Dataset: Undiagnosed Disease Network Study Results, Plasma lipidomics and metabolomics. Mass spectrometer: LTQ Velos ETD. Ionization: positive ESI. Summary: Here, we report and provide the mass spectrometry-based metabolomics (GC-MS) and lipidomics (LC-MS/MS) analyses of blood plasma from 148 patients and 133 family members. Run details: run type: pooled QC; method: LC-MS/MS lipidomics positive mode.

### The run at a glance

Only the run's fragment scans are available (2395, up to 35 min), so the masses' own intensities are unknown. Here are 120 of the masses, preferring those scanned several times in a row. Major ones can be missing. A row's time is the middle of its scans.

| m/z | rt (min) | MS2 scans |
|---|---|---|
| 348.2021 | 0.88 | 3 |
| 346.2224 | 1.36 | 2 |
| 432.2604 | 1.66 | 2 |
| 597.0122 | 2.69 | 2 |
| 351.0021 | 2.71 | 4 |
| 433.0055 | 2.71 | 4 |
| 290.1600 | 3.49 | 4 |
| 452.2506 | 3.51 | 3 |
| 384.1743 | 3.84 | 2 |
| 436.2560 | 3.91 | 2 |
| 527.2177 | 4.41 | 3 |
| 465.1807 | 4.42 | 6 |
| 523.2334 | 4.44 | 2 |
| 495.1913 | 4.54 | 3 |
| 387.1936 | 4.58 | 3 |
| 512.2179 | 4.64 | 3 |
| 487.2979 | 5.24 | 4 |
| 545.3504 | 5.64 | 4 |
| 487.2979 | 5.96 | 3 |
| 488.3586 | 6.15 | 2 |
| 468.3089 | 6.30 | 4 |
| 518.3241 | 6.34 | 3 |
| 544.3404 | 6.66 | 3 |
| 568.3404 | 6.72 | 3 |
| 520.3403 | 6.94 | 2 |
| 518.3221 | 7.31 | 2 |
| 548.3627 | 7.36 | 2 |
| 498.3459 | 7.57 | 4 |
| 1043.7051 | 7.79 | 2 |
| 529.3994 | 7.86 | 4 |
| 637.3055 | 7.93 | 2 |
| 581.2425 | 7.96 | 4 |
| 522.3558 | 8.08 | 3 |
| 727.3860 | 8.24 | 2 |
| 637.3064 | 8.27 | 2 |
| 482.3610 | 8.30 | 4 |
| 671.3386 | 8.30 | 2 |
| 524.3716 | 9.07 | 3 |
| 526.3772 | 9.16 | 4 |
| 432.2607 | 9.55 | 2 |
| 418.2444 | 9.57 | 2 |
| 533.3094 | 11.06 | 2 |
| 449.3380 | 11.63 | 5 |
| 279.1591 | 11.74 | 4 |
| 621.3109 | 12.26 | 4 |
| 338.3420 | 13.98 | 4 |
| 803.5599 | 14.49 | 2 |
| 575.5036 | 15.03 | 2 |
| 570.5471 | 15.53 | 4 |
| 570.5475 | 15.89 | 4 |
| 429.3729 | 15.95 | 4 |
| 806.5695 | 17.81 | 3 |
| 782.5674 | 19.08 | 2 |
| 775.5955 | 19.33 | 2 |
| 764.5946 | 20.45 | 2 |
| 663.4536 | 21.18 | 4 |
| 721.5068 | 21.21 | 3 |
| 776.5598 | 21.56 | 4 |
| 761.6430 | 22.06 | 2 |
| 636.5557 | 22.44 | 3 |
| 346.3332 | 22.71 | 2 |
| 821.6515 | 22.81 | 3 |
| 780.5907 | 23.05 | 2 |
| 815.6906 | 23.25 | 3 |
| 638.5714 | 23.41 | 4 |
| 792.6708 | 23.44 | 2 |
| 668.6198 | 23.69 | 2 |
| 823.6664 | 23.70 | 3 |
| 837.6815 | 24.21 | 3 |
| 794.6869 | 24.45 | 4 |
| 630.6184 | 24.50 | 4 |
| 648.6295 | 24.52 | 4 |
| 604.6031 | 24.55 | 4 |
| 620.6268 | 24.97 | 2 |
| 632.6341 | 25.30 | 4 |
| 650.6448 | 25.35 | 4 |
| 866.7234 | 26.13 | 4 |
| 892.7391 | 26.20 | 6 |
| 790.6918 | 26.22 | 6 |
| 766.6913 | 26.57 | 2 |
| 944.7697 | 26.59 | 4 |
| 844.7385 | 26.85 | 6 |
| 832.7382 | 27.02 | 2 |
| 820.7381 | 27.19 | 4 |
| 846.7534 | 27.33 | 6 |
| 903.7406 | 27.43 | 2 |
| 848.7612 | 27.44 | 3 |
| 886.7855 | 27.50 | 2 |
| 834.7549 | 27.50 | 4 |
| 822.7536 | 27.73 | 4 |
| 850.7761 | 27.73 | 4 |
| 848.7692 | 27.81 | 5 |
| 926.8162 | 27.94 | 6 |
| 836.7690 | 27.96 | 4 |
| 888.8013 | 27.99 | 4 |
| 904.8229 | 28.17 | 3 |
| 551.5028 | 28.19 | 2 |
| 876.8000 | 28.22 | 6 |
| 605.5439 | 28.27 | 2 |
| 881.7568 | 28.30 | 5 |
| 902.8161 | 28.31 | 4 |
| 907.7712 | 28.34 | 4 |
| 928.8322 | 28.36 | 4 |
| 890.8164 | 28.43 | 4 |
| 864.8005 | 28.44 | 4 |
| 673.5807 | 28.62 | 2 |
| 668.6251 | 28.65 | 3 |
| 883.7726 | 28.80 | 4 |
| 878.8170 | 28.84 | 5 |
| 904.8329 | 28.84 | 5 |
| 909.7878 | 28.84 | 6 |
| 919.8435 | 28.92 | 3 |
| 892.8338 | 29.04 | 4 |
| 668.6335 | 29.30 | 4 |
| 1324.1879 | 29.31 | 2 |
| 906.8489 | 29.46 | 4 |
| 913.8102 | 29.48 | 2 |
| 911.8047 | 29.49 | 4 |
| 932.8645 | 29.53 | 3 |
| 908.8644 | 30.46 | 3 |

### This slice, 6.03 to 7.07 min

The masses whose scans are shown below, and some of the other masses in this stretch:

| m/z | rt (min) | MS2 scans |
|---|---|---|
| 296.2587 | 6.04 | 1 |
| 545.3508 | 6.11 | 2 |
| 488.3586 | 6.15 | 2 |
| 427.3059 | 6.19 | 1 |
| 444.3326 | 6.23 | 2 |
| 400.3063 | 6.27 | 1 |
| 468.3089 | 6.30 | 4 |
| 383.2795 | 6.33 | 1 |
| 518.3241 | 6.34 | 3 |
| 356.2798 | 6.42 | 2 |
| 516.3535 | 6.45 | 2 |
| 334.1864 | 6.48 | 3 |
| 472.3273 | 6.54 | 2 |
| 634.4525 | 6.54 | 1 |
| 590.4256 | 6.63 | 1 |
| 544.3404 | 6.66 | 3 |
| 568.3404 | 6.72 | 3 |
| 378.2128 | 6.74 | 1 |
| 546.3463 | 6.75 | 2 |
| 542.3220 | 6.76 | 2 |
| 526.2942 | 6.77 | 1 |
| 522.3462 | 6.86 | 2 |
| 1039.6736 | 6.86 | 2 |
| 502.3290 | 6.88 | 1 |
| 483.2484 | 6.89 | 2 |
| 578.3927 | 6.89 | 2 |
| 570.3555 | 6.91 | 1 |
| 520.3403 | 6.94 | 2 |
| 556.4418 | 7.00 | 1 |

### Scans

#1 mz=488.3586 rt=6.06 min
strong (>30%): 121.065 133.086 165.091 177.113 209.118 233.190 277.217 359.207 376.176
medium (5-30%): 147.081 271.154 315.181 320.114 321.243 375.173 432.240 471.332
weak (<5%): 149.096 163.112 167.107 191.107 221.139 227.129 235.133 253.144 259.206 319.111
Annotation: Likely CC(C)(C)CC(C)(C)c1ccc(OCCOCCOCCOCCOCCOCCO)cc1 (C26H46O7, [M+NH4]+). Class: Benzene and substituted derivatives.
Assigned peaks:
- 471.332 C26H47O7+ (NH3 lost)
- 359.207 C18H31O7+ (*c1ccc(OCCOCCOCCOCCOCCOCCO)cc1)
- 315.181 C16H27O6+
- 271.154 C14H23O5+
- 233.190 C16H25O+ (*CCOc1ccc(C(C)(C)CC(C)(C)C)cc1)
- 209.118 C12H17O3+
- 191.107 C12H15O2+
- 165.091 C10H13O2+
- 147.081 C10H11O+
- 121.065 C8H9O+
Structure candidates for C26H46O7 [M+NH4]+, most likely first:
- CC(C)(C)CC(C)(C)c1ccc(OCCOCCOCCOCCOCCOCCO)cc1 72%
- not listed 28%

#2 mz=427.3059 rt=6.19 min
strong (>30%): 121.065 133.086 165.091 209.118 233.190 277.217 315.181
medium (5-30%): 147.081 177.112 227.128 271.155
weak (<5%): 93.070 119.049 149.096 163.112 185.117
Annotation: Tentatively CC(C)(C)CC(C)(C)c1ccc(OCCOCCOCCOCCOCCO)cc1 (C24H42O6, [M+H]+). Class: Benzene and substituted derivatives.
Assigned peaks:
- 315.181 C16H27O6+
- 277.217 C18H29O2+
- 271.155 C14H23O5+
- 233.190 C16H25O+
- 227.128 C12H19O4+
- 209.118 C12H17O3+
- 165.091 C10H13O2+
- 147.081 C10H11O+
- 121.065 C8H9O+
Structure candidates for C24H42O6 [M+H]+, most likely first:
- CC(C)(C)CC(C)(C)c1ccc(OCCOCCOCCOCCOCCO)cc1 69%
- CCCCCC(C)(C)c1ccc(OCCOCCOCCOCCOCCO)cc1 4%
- not listed 27%

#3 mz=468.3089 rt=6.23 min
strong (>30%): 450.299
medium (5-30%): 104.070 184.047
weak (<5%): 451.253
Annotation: Tentative composition C22H47NO7P+. This scan alone may not settle the call.
Assigned peaks:
- 450.299 C22H45NO6P+ (H2O lost)
- 104.070 C4H10NO2+

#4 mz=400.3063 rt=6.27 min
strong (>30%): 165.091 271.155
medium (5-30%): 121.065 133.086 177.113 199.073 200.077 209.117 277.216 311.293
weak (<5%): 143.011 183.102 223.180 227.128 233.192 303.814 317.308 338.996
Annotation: Likely Triton X-45(n=4), CC(C)(C)CC(C)(C)c1ccc(OCCOCCOCCOCCO)cc1 (C22H38O5, [M+NH4]+).
Assigned peaks:
- 271.155 C14H23O5+ (*c1ccc(OCCOCCOCCOCCO)cc1)
- 227.128 C12H19O4+
- 209.117 C12H17O3+
- 165.091 C10H13O2+
- 121.065 C8H9O+
Structure candidates for C22H38O5 [M+NH4]+, most likely first:
- Triton X-45(n=4), CC(C)(C)CC(C)(C)c1ccc(OCCOCCOCCOCCO)cc1 72%
- CCCCCC(C)(C)c1ccc(OCCOCCOCCOCCO)cc1 4%
- not listed 24%

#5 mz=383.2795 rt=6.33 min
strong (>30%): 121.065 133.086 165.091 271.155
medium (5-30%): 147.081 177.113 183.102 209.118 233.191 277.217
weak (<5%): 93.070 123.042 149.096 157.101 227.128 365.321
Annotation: Elutes with scan 4, and together they fit one molecule, C22H38O5, as [M+NH4]+ there and [M+H]+ here. Likely Triton X-45(n=4), CC(C)(C)CC(C)(C)c1ccc(OCCOCCOCCOCCO)cc1 (C22H38O5, [M+H]+). Class: Benzene and substituted derivatives.
Assigned peaks:
- 277.217 C18H29O2+ (*CCOCCOc1ccc(C(C)(C)CC(C)(C)C)cc1)
- 271.155 C14H23O5+ (*c1ccc(OCCOCCOCCOCCO)cc1)
- 233.191 C16H25O+ (*CCOc1ccc(C(C)(C)CC(C)(C)C)cc1)
- 227.128 C12H19O4+
- 209.118 C12H17O3+
- 183.102 C10H15O3+
- 165.091 C10H13O2+
- 147.081 C10H11O+
- 121.065 C8H9O+
- 93.070 C7H9+
Structure candidates for C22H38O5 [M+H]+, most likely first:
- Triton X-45(n=4), CC(C)(C)CC(C)(C)c1ccc(OCCOCCOCCOCCO)cc1 74%
- not listed 26%

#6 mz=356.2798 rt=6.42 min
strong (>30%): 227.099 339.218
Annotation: The ion is C20H38NO4+. This scan alone may not settle the call. Much of the strong signal is not assigned to this ion.

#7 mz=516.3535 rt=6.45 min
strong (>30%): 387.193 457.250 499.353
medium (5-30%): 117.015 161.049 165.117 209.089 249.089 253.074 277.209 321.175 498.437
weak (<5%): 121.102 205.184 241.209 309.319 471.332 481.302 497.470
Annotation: The ion is C27H50NO8+. This scan alone may not settle the call. Much of the strong signal is not assigned to this ion.

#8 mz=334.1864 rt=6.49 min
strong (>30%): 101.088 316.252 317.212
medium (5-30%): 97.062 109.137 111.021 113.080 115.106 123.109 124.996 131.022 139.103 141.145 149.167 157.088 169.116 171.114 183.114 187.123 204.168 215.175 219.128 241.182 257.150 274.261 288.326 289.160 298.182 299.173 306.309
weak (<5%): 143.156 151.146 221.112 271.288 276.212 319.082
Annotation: The ion is C15H28NO7+. This scan alone may not settle the call.

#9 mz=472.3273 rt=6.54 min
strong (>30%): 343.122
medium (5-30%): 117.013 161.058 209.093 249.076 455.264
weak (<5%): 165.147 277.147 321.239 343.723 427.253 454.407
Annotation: The ion is C25H46NO7+. This scan alone may not settle the call. Much of the strong signal is not assigned to this ion.

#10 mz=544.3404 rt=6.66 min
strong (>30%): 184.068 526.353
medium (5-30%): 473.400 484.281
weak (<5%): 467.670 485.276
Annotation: The ion is C28H51NO7P+. This scan alone may not settle the call. Much of the strong signal is not assigned to this ion.

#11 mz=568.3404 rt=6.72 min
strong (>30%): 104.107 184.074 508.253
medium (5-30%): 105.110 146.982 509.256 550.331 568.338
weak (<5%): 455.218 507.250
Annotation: Tentatively the lipid LPC 22:6 (C30H50NO7P, [M+H]+).
Assigned peaks:
- 568.338 C30H51NO7P+ precursor
- 550.331 C30H49NO6P+ (H2O lost)
- 184.074 C5H15NO4P+
- 104.107 C5H14NO+

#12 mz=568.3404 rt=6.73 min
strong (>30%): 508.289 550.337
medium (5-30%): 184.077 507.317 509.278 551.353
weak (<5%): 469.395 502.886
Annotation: The ion is C30H51NO7P+.

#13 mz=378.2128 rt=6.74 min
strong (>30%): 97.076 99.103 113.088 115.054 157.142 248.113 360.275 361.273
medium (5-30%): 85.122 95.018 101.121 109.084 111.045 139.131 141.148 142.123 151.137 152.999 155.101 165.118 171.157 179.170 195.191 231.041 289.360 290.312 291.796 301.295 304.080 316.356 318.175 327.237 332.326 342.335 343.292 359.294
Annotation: Low-mass fragments fit 142.123 C8H16NO+, 115.054 C9H7+, 97.076 C5H9N2+. No confident formula. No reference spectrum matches.

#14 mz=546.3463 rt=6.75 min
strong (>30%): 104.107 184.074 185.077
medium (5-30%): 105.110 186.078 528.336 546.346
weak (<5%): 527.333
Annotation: Tentative composition C28H51NO7P+. The selected precursor is its M+2 isotope peak.

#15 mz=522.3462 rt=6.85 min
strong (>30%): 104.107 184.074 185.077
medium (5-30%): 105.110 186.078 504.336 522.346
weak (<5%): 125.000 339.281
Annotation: Probably LPC 18:2, C26H50NO7P, as [M+H]+. The selected precursor is its M+2 isotope peak.

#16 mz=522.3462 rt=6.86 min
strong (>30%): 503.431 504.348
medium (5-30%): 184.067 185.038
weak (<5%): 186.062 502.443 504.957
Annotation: The ion is C26H51NO7P+. The selected precursor is its M+2 isotope peak.

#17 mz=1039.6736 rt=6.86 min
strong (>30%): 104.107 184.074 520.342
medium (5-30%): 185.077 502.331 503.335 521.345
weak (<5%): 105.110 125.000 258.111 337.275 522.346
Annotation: Tentative composition C52H101N2O14P2+. Class: Glycerophospholipids.
Assigned peaks:
- 184.074 C5H15NO4P+
- 104.107 C5H14NO+

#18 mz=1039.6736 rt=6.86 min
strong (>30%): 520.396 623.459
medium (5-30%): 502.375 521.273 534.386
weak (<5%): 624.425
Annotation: Tentative composition C52H101N2O14P2+. This scan alone may not settle the call. Much of the strong signal is not assigned to this ion.

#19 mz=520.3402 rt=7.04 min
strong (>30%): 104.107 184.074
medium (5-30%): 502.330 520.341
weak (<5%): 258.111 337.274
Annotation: lysophosphatidylcholine; LPC 18:2; C26H50NO7P; [M+H]+.
Assigned peaks:
- 520.341 C26H51NO7P+ precursor
- 502.330 C26H49NO6P+ (H2O lost)
- 184.074 C5H15NO4P+
- 104.107 C5H14NO+

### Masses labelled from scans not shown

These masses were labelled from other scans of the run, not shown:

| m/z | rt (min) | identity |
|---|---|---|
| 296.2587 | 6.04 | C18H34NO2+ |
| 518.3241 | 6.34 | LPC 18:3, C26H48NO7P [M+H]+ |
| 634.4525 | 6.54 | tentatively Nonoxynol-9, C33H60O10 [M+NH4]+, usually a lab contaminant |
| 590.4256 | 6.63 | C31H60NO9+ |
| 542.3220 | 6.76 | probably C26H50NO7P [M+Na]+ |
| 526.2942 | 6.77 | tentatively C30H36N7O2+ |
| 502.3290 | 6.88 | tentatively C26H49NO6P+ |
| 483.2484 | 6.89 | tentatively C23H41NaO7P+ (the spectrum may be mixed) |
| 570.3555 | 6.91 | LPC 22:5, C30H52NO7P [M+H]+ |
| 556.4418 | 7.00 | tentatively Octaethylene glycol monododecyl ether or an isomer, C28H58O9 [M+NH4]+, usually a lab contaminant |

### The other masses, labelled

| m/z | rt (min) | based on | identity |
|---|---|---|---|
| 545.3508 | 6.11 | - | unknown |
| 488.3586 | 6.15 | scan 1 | likely CC(C)(C)CC(C)(C)c1ccc(OCCOCCOCCOCCOCCOCCO)cc1, C26H46O7 [M+NH4]+, usually a lab contaminant |
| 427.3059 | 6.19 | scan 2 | tentatively CC(C)(C)CC(C)(C)c1ccc(OCCOCCOCCOCCOCCO)cc1, C24H42O6 [M+H]+, usually a lab contaminant |
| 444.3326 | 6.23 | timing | probably [M+NH4]+ of the molecule that gives 427.3059 (tentatively CC(C)(C)CC(C)(C)c1ccc(OCCOCCOCCOCCOCCO)cc1), usually a lab contaminant |
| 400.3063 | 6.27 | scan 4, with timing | probably [M+NH4]+ of the molecule that gives 383.2795 (likely Triton X-45(n=4)), usually a lab contaminant |
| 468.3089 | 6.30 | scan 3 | tentatively C22H47NO7P+ |
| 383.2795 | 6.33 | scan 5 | likely Triton X-45(n=4), C22H38O5 [M+H]+, usually a lab contaminant |
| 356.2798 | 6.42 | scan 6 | probably C20H38NO4+ (the spectrum may be mixed), in a PEG-type series, so probably a contaminant |
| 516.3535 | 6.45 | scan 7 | probably C27H50NO8+ (the spectrum may be mixed) |
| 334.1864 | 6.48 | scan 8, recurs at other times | probably C15H28NO7+ (perhaps background, or a peak's tail) |
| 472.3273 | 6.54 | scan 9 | probably C25H46NO7+ (the spectrum may be mixed) |
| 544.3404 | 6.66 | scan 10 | probably C28H51NO7P+ (the spectrum may be mixed) |
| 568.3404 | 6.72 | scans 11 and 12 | tentatively LPC 22:6, C30H50NO7P [M+H]+ |
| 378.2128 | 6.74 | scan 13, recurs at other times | unknown (perhaps background, or a peak's tail) |
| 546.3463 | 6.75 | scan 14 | perhaps an isotope peak of C28H51NO7P+ |
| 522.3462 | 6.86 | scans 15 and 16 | perhaps an isotope peak of C26H51NO7P+ |
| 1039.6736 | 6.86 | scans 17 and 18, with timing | probably [2M+H]+ of the molecule that gives 520.3403 (LPC 18:2) |
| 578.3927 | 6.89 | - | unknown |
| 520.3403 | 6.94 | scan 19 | LPC 18:2, C26H50NO7P [M+H]+ |

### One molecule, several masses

- At 6.19 min, 2 masses probably come from one molecule, tentatively CC(C)(C)CC(C)(C)c1ccc(OCCOCCOCCOCCOCCO)cc1 (C24H42O6), usually a lab contaminant: 427.3059 [M+H]+ and 444.3326 [M+NH4]+.
- At 6.33 min, 2 masses probably come from one molecule, likely Triton X-45(n=4) (C22H38O5), usually a lab contaminant: 383.2795 [M+H]+ and 400.3063 [M+NH4]+.
- At 6.94 min, 2 masses probably come from one molecule, LPC 18:2 (C26H50NO7P): 520.3403 [M+H]+ and 1039.6736 [2M+H]+.